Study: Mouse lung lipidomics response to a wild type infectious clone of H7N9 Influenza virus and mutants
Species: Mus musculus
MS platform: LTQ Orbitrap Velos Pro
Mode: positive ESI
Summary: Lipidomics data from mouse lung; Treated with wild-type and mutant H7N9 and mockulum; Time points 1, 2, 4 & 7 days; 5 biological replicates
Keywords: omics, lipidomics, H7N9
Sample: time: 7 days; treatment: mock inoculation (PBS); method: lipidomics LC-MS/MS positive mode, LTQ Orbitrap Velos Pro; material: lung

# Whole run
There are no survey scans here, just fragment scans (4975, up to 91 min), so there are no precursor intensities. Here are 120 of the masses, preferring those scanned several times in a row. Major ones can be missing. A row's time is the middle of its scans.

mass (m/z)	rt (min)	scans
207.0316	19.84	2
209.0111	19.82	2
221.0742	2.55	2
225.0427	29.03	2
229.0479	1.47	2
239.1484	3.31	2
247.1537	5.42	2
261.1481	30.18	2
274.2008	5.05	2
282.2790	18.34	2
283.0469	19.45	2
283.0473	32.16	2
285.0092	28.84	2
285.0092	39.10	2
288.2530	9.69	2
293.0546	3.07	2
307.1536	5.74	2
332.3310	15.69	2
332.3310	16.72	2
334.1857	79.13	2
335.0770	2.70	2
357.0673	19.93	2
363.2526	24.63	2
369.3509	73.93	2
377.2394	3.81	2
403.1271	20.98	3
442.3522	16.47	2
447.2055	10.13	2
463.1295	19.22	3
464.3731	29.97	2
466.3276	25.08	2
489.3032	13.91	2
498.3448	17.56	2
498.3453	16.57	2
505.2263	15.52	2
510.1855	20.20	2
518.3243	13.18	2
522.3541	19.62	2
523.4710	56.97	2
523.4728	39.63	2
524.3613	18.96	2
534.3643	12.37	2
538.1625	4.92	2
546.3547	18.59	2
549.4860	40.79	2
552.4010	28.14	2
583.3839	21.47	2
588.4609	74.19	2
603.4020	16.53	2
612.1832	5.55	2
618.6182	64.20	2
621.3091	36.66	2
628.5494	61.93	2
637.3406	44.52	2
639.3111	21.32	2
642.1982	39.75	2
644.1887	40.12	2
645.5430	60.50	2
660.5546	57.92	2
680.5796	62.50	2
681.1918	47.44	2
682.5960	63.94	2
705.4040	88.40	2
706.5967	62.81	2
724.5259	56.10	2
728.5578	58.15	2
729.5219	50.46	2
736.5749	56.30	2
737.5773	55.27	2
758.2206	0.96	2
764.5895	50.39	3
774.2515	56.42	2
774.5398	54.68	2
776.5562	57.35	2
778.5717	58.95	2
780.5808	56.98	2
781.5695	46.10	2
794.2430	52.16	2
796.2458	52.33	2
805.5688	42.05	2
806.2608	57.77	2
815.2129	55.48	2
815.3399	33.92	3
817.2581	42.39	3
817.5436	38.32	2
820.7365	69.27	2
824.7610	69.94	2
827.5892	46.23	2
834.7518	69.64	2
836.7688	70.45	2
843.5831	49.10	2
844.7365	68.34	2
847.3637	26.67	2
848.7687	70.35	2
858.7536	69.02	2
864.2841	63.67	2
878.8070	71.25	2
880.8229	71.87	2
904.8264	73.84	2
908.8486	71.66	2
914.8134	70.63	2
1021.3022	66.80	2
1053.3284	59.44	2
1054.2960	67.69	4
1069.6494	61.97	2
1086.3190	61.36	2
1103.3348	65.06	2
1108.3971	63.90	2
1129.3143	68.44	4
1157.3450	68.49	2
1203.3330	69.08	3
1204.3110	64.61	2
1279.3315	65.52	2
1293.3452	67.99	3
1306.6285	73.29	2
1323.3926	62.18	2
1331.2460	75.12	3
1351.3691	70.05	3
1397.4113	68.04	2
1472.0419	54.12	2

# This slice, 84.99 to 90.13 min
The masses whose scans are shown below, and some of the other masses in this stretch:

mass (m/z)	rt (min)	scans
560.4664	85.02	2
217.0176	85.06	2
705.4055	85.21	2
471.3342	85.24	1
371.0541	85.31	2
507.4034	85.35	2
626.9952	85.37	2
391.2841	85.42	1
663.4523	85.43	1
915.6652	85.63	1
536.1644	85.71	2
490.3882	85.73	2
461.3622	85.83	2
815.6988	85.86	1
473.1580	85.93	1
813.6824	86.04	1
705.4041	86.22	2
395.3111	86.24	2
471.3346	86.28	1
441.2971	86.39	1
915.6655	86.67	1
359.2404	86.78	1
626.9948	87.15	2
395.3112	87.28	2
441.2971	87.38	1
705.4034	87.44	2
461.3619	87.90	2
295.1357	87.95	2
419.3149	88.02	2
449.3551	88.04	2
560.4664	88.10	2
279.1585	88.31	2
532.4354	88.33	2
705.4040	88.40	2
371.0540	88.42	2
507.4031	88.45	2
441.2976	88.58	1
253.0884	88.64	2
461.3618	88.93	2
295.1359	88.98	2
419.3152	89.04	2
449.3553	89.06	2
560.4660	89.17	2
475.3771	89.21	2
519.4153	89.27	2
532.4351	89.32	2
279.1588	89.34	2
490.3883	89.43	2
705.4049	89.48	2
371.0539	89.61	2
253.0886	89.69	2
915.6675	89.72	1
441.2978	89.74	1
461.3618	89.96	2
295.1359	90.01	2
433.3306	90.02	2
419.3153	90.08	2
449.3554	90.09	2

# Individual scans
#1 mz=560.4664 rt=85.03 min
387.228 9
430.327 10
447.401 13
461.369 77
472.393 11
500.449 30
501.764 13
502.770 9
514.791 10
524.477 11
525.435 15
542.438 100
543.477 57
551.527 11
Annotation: Tentative composition C35H62NO4+. This scan alone may not settle the call.

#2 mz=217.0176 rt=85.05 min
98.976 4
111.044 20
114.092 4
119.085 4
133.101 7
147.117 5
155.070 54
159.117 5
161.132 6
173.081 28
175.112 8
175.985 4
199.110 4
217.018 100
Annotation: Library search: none. Formula: undetermined. Small ions: 111.044 C6H7O2+.

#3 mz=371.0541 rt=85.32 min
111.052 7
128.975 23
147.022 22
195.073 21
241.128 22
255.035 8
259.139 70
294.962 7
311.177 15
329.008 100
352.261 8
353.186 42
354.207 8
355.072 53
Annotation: Likely metal adduct ion. This scan alone may not settle the call. Estimated probability 0.76.

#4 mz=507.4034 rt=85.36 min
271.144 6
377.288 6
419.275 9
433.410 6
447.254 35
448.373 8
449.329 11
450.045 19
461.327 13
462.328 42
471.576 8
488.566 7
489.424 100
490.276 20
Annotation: Tentative composition C31H55O5+. This scan alone may not settle the call. Much of the strong signal is not assigned to this ion.

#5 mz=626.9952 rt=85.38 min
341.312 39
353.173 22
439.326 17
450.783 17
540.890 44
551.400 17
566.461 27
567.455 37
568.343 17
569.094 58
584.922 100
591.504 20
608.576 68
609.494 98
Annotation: Likely inorganic or metal-containing ion. This scan alone may not settle the call. Estimated probability 0.78.

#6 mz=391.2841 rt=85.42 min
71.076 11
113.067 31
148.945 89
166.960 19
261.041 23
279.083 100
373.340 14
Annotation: Tentative composition C24H39O4+. This scan alone may not settle the call. Much of the strong signal is not assigned to this ion.

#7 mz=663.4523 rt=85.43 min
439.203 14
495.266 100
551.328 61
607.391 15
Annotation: Likely Tris(2,4-di-tert-butylphenyl)phosphate, CC(C)(C)c1ccc(OP(=O)(Oc2ccc(C(C)(C)C)cc2C(C)(C)C)Oc2ccc(C(C)(C)C)cc2C(C)(C)C)c(C(C)(C)C)c1 (C42H63O4P, [M+H]+). Estimated probability 0.80. Likely class: Organic phosphoric acids and derivatives.
Peaks:
439.203: C26H32O4P+
495.266: C30H40O4P+
551.328: C34H48O4P+
607.391: C38H56O4P+ (loss of C4H8)
Structure candidates for C42H63O4P [M+H]+, most likely first:
0.80 Tris(2,4-di-tert-butylphenyl)phosphate, CC(C)(C)c1ccc(OP(=O)(Oc2ccc(C(C)(C)C)cc2C(C)(C)C)Oc2ccc(C(C)(C)C)cc2C(C)(C)C)c(C(C)(C)C)c1
0.04 tris(3,5-ditert-butylphenyl) phosphate, CC(C)(C)c1cc(OP(=O)(Oc2cc(C(C)(C)C)cc(C(C)(C)C)c2)Oc2cc(C(C)(C)C)cc(C(C)(C)C)c2)cc(C(C)(C)C)c1
0.16 something else

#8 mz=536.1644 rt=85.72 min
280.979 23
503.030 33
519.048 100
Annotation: Likely siloxane background ion. This scan alone may not settle the call. Estimated probability 0.93.

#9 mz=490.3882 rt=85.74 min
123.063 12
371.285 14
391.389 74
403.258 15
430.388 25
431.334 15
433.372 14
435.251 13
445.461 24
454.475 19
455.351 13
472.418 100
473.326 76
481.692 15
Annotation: Tentative composition C30H52NO4+. Much of the strong signal is not assigned to this ion.

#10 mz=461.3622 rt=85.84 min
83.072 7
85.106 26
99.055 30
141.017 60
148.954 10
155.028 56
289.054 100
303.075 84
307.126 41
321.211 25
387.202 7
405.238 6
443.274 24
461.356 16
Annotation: Tentative composition C29H49O4+. This scan alone may not settle the call. Much of the strong signal is not assigned to this ion.

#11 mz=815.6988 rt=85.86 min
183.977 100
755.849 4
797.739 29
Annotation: Tentative composition C47H96N2O6P+.

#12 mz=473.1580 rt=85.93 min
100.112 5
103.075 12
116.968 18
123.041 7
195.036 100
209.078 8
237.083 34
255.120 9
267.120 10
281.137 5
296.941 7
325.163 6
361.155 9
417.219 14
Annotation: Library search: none. Formula: undetermined. Small ions: 103.075 C5H11O2+, 100.112 C6H14N+.

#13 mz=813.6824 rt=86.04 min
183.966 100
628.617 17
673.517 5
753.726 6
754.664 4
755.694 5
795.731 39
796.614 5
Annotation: Tentative composition C47H94N2O6P+.

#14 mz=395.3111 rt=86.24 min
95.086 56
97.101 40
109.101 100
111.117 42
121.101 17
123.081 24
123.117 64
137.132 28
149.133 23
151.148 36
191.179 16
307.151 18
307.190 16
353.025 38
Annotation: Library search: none. Formula: undetermined. Small ions: 151.148 C11H19+, 149.133 C11H17+, 137.132 C10H17+, 123.117 C9H15+, 123.081 C8H11O+, 121.101 C9H13+, 111.117 C8H15+, 109.101 C8H13+, 97.101 C7H13+, 95.086 C7H11+.

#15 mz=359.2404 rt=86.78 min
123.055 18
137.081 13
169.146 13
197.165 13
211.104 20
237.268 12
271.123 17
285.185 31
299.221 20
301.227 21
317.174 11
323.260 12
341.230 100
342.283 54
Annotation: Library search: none. Formula: undetermined. Precursor loses H2O to 341.230. Small ions: 137.081 C5H13O4+.

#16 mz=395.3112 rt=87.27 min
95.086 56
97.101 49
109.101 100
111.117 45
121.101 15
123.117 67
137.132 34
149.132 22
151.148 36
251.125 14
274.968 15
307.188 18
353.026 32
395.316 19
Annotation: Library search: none. Formula: undetermined. Small ions: 151.148 C11H19+, 149.132 C11H17+, 137.132 C10H17+, 123.117 C9H15+, 121.101 C9H13+, 111.117 C8H15+, 109.101 C8H13+, 97.101 C7H13+, 95.086 C7H11+.

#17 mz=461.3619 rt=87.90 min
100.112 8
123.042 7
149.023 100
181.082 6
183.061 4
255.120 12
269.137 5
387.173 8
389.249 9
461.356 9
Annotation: Ion C29H49O4+, likely [M+H]+ of C29H48O4; structure open. Estimated probability 0.79. Likely class: Benzene and substituted derivatives.
Peaks:
149.023: C8H5O3+
Structure candidates for C29H48O4 [M+H]+, most likely first:
0.20 1-O-decyl 2-O-undecyl benzene-1,2-dicarboxylate, CCCCCCCCCCCOC(=O)c1ccccc1C(=O)OCCCCCCCCCC
0.07 2-henicosoxycarbonylbenzoic acid, CCCCCCCCCCCCCCCCCCCCCOC(=O)c1ccccc1C(=O)O
0.73 something else

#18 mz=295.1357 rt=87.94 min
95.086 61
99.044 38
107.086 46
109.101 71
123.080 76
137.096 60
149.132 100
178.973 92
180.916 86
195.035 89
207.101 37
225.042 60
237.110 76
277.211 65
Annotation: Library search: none. Formula: undetermined. Small ions: 149.132 C11H17+, 137.096 C9H13O+, 123.080 C8H11O+, 109.101 C8H13+, 107.086 C8H11+, 99.044 C5H7O2+, 95.086 C7H11+.

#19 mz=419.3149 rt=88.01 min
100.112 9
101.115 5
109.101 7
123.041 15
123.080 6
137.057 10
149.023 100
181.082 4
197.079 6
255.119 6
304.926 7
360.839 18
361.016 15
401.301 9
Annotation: Tentatively Diisononyl phthalate, CC(C)CCCCCCOC(=O)c1ccccc1C(=O)OCCCCCCC(C)C or a related isomer (C26H42O4, [M+H]+). Estimated probability 0.55.
Peaks:
109.101: C8H13+
123.080: C8H11O+
149.023: C8H5O3+
Structure candidates for C26H42O4 [M+H]+, most likely first:
0.50 Diisononyl phthalate, CC(C)CCCCCCOC(=O)c1ccccc1C(=O)OCCCCCCC(C)C
0.50 something else

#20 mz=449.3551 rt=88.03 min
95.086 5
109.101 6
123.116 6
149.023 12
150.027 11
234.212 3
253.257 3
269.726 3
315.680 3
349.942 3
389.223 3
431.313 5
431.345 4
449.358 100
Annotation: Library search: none. Formula: undetermined. Precursor loses H2O to 431.345. Small ions: 123.116 C9H15+, 109.101 C8H13+, 95.086 C7H11+.

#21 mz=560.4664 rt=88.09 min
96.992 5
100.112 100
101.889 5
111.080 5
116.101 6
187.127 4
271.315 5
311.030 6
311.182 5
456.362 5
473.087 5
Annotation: Tentative composition C35H62NO4+. Estimated probability 0.75.
Peaks:
96.992: C4HO3+
100.112: C6H14N+
111.080: C7H11O+

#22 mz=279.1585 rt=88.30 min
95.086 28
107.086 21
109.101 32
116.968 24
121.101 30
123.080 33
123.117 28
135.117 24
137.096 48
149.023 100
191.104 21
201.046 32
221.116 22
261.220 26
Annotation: Ion C16H23O4+, likely [M+H]+ of C16H22O4; structure open. Estimated probability 0.85. Likely class: Benzene and substituted derivatives.
Peaks:
95.086: C7H11+
107.086: C8H11+
109.101: C8H13+
121.101: C9H13+
123.080: C8H11O+
123.117: C9H15+
135.117: C10H15+
137.096: C9H13O+
149.023: C8H5O3+
Structure candidates for C16H22O4 [M+H]+, most likely first:
0.26 Dibutyl phthalate, CCCCOC(=O)c1ccccc1C(=O)OCCCC
0.09 MEHP, CCCCC(CC)COC(=O)c1ccccc1C(=O)O
0.08 Diisobutyl phthalate, CC(C)COC(=O)c1ccccc1C(=O)OCC(C)C
0.04 Octyl hydrogen phthalate, CCCCCCCCOC(=O)c1ccccc1C(=O)O
0.53 something else

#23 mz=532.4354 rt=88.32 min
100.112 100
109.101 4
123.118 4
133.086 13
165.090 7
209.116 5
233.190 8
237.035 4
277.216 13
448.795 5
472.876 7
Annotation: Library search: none. Tentative formulas, best first: C33H58NO4+, score 0.82. Assuming C33H58NO4+: peaks explained: 277.216 C18H29O2+, 233.190 C16H25O+, 209.116 C12H17O3+, 165.090 C10H13O2+, 109.101 C8H13+, 100.112 C6H14N+.

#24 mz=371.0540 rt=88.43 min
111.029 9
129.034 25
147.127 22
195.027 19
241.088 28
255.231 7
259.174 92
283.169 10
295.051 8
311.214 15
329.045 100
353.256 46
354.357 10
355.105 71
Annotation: Likely metal adduct ion. This scan alone may not settle the call. Estimated probability 0.76.

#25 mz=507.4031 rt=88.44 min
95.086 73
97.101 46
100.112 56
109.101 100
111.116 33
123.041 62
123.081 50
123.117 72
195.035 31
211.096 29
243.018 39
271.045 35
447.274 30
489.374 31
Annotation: Tentative composition C31H55O5+. Estimated probability 0.79.
Peaks:
95.086: C7H11+
97.101: C7H13+
109.101: C8H13+
111.116: C8H15+
123.081: C8H11O+
123.117: C9H15+
211.096: C11H15O4+

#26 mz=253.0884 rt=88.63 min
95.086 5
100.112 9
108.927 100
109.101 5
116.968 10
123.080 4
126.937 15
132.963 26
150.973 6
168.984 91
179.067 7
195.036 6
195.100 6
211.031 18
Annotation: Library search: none. Formula: undetermined. Small ions: 95.086 C7H11+.

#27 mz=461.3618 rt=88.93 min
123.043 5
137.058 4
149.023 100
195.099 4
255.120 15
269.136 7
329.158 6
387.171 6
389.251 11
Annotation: Ion C29H49O4+, likely [M+H]+ of C29H48O4; structure open. Estimated probability 0.79. Likely class: Benzene and substituted derivatives.
Peaks:
149.023: C8H5O3+
Structure candidates for C29H48O4 [M+H]+, most likely first:
0.20 1-O-decyl 2-O-undecyl benzene-1,2-dicarboxylate, CCCCCCCCCCCOC(=O)c1ccccc1C(=O)OCCCCCCCCCC
0.07 2-henicosoxycarbonylbenzoic acid, CCCCCCCCCCCCCCCCCCCCCOC(=O)c1ccccc1C(=O)O
0.73 something else

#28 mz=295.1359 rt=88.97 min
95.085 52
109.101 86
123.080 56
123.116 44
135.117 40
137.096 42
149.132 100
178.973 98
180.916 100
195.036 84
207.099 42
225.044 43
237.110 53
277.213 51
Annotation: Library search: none. Formula: undetermined. Small ions: 149.132 C11H17+, 137.096 C9H13O+, 135.117 C10H15+, 123.116 C9H15+, 123.080 C8H11O+, 109.101 C8H13+, 95.085 C7H11+.

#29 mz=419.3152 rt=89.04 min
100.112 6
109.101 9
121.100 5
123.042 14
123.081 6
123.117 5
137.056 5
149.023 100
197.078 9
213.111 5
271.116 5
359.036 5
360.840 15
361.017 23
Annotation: Tentatively Diisononyl phthalate, CC(C)CCCCCCOC(=O)c1ccccc1C(=O)OCCCCCCC(C)C or a related isomer (C26H42O4, [M+H]+). Estimated probability 0.55.
Peaks:
109.101: C8H13+
121.100: C9H13+
123.081: C8H11O+
123.117: C9H15+
149.023: C8H5O3+
213.111: C11H17O4+
Structure candidates for C26H42O4 [M+H]+, most likely first:
0.49 Diisononyl phthalate, CC(C)CCCCCCOC(=O)c1ccccc1C(=O)OCCCCCCC(C)C
0.51 something else

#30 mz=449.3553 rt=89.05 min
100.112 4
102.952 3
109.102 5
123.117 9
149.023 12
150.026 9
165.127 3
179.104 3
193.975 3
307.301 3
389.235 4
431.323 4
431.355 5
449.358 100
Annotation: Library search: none. Formula: undetermined. Small ions: 123.117 C9H15+, 109.102 C8H13+, 100.112 C6H14N+.

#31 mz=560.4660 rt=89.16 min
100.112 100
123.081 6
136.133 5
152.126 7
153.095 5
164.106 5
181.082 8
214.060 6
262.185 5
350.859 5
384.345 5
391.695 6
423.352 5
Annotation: Tentative composition C35H62NO4+. This scan alone may not settle the call. Estimated probability 0.81.
Peaks:
100.112: C6H14N+
123.081: C8H11O+
164.106: C10H14NO+

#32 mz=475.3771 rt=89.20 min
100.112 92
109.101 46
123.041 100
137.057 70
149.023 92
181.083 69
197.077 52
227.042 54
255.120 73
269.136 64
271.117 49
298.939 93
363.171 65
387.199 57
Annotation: Tentative composition C30H51O4+. This ion alone may not settle the call.

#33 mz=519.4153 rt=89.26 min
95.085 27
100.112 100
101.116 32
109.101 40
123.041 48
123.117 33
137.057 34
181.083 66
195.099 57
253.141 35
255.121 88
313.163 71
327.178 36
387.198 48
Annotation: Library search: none. Formula: undetermined. Small ions: 123.117 C9H15+, 109.101 C8H13+, 100.112 C6H14N+, 95.085 C7H11+.

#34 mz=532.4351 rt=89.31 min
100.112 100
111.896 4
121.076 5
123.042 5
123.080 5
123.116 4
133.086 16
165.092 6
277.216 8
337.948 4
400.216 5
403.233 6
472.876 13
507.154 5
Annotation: Tentative composition C33H58NO4+. This scan alone may not settle the call. Estimated probability 0.77.
Peaks:
100.112: C6H14N+
123.080: C8H11O+
123.116: C9H15+
277.216: C18H29O2+

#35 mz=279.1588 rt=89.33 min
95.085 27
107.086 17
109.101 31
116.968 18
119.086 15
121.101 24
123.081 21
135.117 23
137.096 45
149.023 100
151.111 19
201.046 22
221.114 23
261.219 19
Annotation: Ion C16H23O4+, likely [M+H]+ of C16H22O4; structure open. Estimated probability 0.84. Likely class: Benzene and substituted derivatives.
Peaks:
95.085: C7H11+
107.086: C8H11+
109.101: C8H13+
119.086: C9H11+
121.101: C9H13+
123.081: C8H11O+
135.117: C10H15+
137.096: C9H13O+
149.023: C8H5O3+
151.111: C10H15O+

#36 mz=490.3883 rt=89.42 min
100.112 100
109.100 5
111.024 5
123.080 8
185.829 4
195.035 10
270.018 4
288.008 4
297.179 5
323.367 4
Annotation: Tentative composition C30H52NO4+. This scan alone may not settle the call. Estimated probability 0.71.
Peaks:
100.112: C6H14N+
109.100: C8H13+
123.080: C8H11O+
323.367: C23H47+

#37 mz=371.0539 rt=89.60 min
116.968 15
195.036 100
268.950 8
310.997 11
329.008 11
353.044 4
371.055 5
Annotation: Likely metal adduct ion. Estimated probability 0.78.

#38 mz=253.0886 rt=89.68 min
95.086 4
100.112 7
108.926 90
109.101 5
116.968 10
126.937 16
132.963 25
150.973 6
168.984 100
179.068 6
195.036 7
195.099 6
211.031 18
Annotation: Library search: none. Formula: undetermined. Small ions: 109.101 C8H13+.

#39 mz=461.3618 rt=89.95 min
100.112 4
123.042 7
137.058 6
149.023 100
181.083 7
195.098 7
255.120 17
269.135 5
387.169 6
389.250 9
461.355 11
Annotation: Ion C29H49O4+, likely [M+H]+ of C29H48O4; structure open. Estimated probability 0.79. Likely class: Benzene and substituted derivatives.
Peaks:
149.023: C8H5O3+
Structure candidates for C29H48O4 [M+H]+, most likely first:
0.20 1-O-decyl 2-O-undecyl benzene-1,2-dicarboxylate, CCCCCCCCCCCOC(=O)c1ccccc1C(=O)OCCCCCCCCCC
0.07 2-henicosoxycarbonylbenzoic acid, CCCCCCCCCCCCCCCCCCCCCOC(=O)c1ccccc1C(=O)O
0.73 something else

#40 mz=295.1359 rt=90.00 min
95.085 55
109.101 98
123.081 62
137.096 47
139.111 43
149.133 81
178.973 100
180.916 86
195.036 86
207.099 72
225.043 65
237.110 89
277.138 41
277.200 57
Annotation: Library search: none. Formula: undetermined. Small ions: 149.133 C11H17+, 123.081 C8H11O+, 109.101 C8H13+, 95.085 C7H11+.

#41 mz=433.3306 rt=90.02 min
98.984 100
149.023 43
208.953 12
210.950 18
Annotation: Tentative composition C27H45O4+. Much of the strong signal is not assigned to this ion.

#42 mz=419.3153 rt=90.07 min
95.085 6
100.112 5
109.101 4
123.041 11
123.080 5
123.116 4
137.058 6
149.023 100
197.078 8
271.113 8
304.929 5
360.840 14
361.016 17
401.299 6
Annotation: Tentatively Diisononyl phthalate, CC(C)CCCCCCOC(=O)c1ccccc1C(=O)OCCCCCCC(C)C or a related isomer (C26H42O4, [M+H]+). Estimated probability 0.55.
Peaks:
95.085: C7H11+
109.101: C8H13+
123.080: C8H11O+
149.023: C8H5O3+
Structure candidates for C26H42O4 [M+H]+, most likely first:
0.50 Diisononyl phthalate, CC(C)CCCCCCOC(=O)c1ccccc1C(=O)OCCCCCCC(C)C
0.50 something else

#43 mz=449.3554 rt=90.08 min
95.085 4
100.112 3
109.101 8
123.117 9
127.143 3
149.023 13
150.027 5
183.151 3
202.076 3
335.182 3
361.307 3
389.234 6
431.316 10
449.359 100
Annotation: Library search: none. Formula: undetermined. Small ions: 123.117 C9H15+, 109.101 C8H13+, 100.112 C6H14N+, 95.085 C7H11+.

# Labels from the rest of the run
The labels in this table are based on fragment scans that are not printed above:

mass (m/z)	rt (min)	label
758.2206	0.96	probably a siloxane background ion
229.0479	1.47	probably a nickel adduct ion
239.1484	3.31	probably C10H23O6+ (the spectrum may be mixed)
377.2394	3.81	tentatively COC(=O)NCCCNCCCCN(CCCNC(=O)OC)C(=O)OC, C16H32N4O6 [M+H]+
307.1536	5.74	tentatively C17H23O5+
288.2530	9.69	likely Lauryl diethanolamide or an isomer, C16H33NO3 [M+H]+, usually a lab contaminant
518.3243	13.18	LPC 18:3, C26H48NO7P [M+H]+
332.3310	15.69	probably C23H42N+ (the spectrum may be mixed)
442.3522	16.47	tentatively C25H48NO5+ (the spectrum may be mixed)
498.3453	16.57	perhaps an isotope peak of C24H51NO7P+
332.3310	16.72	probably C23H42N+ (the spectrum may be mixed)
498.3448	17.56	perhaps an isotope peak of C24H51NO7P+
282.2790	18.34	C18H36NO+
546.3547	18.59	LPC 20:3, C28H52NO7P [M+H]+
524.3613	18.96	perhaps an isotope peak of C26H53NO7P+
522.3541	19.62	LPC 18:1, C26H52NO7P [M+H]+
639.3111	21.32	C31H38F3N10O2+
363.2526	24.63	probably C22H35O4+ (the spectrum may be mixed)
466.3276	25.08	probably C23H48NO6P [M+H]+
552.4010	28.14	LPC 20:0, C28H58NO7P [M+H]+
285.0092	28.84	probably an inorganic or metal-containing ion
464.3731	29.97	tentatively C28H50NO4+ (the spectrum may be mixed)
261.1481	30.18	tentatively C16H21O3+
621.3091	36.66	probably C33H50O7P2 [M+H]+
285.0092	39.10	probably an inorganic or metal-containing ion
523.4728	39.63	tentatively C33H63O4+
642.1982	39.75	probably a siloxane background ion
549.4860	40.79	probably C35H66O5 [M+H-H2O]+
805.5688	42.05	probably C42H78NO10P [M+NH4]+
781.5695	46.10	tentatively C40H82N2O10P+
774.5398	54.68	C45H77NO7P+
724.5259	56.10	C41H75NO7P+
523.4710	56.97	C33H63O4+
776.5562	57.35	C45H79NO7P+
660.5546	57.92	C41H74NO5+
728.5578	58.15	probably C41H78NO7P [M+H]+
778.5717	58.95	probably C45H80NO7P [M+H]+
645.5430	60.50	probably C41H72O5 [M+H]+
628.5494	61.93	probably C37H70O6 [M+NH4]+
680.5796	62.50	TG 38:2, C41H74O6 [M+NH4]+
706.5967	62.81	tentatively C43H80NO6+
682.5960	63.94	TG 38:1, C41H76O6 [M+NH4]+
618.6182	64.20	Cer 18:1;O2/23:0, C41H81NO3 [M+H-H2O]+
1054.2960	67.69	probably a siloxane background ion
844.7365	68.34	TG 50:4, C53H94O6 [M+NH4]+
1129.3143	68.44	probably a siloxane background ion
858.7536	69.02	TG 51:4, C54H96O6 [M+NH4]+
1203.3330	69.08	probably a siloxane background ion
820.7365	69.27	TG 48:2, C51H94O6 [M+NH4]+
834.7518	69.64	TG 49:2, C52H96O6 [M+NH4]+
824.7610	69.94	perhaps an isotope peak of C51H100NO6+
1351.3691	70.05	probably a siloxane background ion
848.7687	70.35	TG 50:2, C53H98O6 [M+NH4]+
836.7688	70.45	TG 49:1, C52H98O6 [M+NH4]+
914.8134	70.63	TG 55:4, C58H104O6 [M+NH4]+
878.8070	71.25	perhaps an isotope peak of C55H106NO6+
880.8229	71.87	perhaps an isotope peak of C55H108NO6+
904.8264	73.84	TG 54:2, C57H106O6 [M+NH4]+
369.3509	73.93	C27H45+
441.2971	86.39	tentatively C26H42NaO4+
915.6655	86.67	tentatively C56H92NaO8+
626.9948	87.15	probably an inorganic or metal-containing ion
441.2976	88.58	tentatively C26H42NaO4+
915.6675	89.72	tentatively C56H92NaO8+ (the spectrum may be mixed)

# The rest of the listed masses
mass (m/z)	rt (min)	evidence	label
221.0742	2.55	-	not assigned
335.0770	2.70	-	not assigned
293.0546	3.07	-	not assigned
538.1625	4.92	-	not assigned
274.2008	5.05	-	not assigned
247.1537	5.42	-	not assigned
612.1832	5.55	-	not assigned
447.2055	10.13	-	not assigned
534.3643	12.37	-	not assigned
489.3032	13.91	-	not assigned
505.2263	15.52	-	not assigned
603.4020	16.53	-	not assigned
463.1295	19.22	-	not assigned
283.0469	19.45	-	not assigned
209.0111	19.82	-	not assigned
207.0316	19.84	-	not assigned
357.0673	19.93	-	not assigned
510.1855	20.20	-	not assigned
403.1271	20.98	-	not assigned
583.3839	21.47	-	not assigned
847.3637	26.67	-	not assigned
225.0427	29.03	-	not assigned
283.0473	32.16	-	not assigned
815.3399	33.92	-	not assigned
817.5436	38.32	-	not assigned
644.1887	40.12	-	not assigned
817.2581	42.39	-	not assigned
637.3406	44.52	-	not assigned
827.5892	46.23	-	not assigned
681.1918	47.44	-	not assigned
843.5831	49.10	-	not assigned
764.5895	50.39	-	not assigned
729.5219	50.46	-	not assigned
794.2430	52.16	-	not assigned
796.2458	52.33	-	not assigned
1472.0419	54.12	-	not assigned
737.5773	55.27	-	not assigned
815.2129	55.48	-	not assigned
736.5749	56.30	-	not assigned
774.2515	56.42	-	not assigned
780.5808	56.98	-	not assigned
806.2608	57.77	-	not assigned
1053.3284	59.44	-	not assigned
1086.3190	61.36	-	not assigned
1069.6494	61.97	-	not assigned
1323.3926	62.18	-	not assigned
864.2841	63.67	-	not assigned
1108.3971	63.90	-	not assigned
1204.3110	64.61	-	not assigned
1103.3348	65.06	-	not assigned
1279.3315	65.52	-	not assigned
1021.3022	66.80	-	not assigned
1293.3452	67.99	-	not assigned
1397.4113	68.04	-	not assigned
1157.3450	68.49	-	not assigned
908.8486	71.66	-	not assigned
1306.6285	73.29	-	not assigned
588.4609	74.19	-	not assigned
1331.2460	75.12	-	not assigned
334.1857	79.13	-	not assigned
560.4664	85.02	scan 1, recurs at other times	tentatively C35H62NO4+ (perhaps background, or a peak's tail)
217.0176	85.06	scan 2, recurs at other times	not assigned (perhaps background, or a peak's tail)
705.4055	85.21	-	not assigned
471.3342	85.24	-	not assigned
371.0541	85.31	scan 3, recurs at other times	probably a metal adduct ion (perhaps background, or a peak's tail)
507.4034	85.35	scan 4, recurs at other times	tentatively C31H55O5+ (the spectrum may be mixed) (perhaps background, or a peak's tail)
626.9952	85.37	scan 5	probably an inorganic or metal-containing ion
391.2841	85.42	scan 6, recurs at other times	tentatively C24H39O4+ (the spectrum may be mixed) (perhaps background, or a peak's tail)
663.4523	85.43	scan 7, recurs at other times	likely Tris(2,4-di-tert-butylphenyl)phosphate, C42H63O4P [M+H]+, usually a lab contaminant (perhaps background, or a peak's tail)
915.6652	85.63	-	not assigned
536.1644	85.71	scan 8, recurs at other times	probably a siloxane background ion (perhaps background, or a peak's tail)
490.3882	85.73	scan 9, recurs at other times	tentatively C30H52NO4+ (the spectrum may be mixed) (perhaps background, or a peak's tail)
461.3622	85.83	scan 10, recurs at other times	tentatively C29H49O4+ (the spectrum may be mixed) (perhaps background, or a peak's tail)
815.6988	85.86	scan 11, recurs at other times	tentatively C47H96N2O6P+ (perhaps background, or a peak's tail)
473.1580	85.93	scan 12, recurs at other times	not assigned (perhaps background, or a peak's tail)
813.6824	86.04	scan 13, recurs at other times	tentatively C47H94N2O6P+ (perhaps background, or a peak's tail)
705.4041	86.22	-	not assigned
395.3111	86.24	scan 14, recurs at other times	not assigned (perhaps background, or a peak's tail)
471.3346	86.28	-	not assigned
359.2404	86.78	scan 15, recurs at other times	not assigned (perhaps background, or a peak's tail)
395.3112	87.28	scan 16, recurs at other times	not assigned (perhaps background, or a peak's tail)
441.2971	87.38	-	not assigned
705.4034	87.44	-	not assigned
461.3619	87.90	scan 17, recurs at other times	probably C29H48O4 [M+H]+ (perhaps background, or a peak's tail)
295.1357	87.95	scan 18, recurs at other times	not assigned (perhaps background, or a peak's tail)
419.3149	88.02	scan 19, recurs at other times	tentatively Diisononyl phthalate or an isomer, C26H42O4 [M+H]+, usually a lab contaminant (perhaps background, or a peak's tail)
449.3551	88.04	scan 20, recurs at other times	not assigned (perhaps background, or a peak's tail)
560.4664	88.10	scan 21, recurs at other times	tentatively C35H62NO4+ (perhaps background, or a peak's tail)
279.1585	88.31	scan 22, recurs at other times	probably C16H22O4 [M+H]+ (perhaps background, or a peak's tail)
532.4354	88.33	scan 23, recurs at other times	not assigned (perhaps background, or a peak's tail)
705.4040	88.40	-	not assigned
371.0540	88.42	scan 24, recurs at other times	probably a metal adduct ion (perhaps background, or a peak's tail)
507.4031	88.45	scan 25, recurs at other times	tentatively C31H55O5+ (perhaps background, or a peak's tail)
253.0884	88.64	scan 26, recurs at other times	not assigned (perhaps background, or a peak's tail)
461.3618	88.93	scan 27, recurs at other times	probably C29H48O4 [M+H]+ (perhaps background, or a peak's tail)
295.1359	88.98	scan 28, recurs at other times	not assigned (perhaps background, or a peak's tail)
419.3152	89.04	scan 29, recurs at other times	tentatively Diisononyl phthalate or an isomer, C26H42O4 [M+H]+, usually a lab contaminant (perhaps background, or a peak's tail)
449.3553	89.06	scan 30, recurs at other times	not assigned (perhaps background, or a peak's tail)
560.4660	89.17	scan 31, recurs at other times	tentatively C35H62NO4+ (perhaps background, or a peak's tail)
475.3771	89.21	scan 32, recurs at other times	tentatively C30H51O4+ (perhaps background, or a peak's tail)
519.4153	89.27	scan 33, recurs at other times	not assigned (perhaps background, or a peak's tail)
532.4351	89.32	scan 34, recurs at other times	tentatively C33H58NO4+ (perhaps background, or a peak's tail)
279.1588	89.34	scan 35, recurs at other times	probably C16H22O4 [M+H]+ (perhaps background, or a peak's tail)
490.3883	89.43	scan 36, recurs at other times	tentatively C30H52NO4+ (perhaps background, or a peak's tail)
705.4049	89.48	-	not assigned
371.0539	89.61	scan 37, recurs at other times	probably a metal adduct ion (perhaps background, or a peak's tail)
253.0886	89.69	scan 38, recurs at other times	not assigned (perhaps background, or a peak's tail)
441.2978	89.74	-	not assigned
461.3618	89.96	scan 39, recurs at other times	probably C29H48O4 [M+H]+ (perhaps background, or a peak's tail)
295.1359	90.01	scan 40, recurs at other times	not assigned (perhaps background, or a peak's tail)
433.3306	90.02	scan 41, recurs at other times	tentatively C27H45O4+ (the spectrum may be mixed) (perhaps background, or a peak's tail)
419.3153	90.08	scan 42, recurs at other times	tentatively Diisononyl phthalate or an isomer, C26H42O4 [M+H]+, usually a lab contaminant (perhaps background, or a peak's tail)
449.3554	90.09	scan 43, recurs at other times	not assigned (perhaps background, or a peak's tail)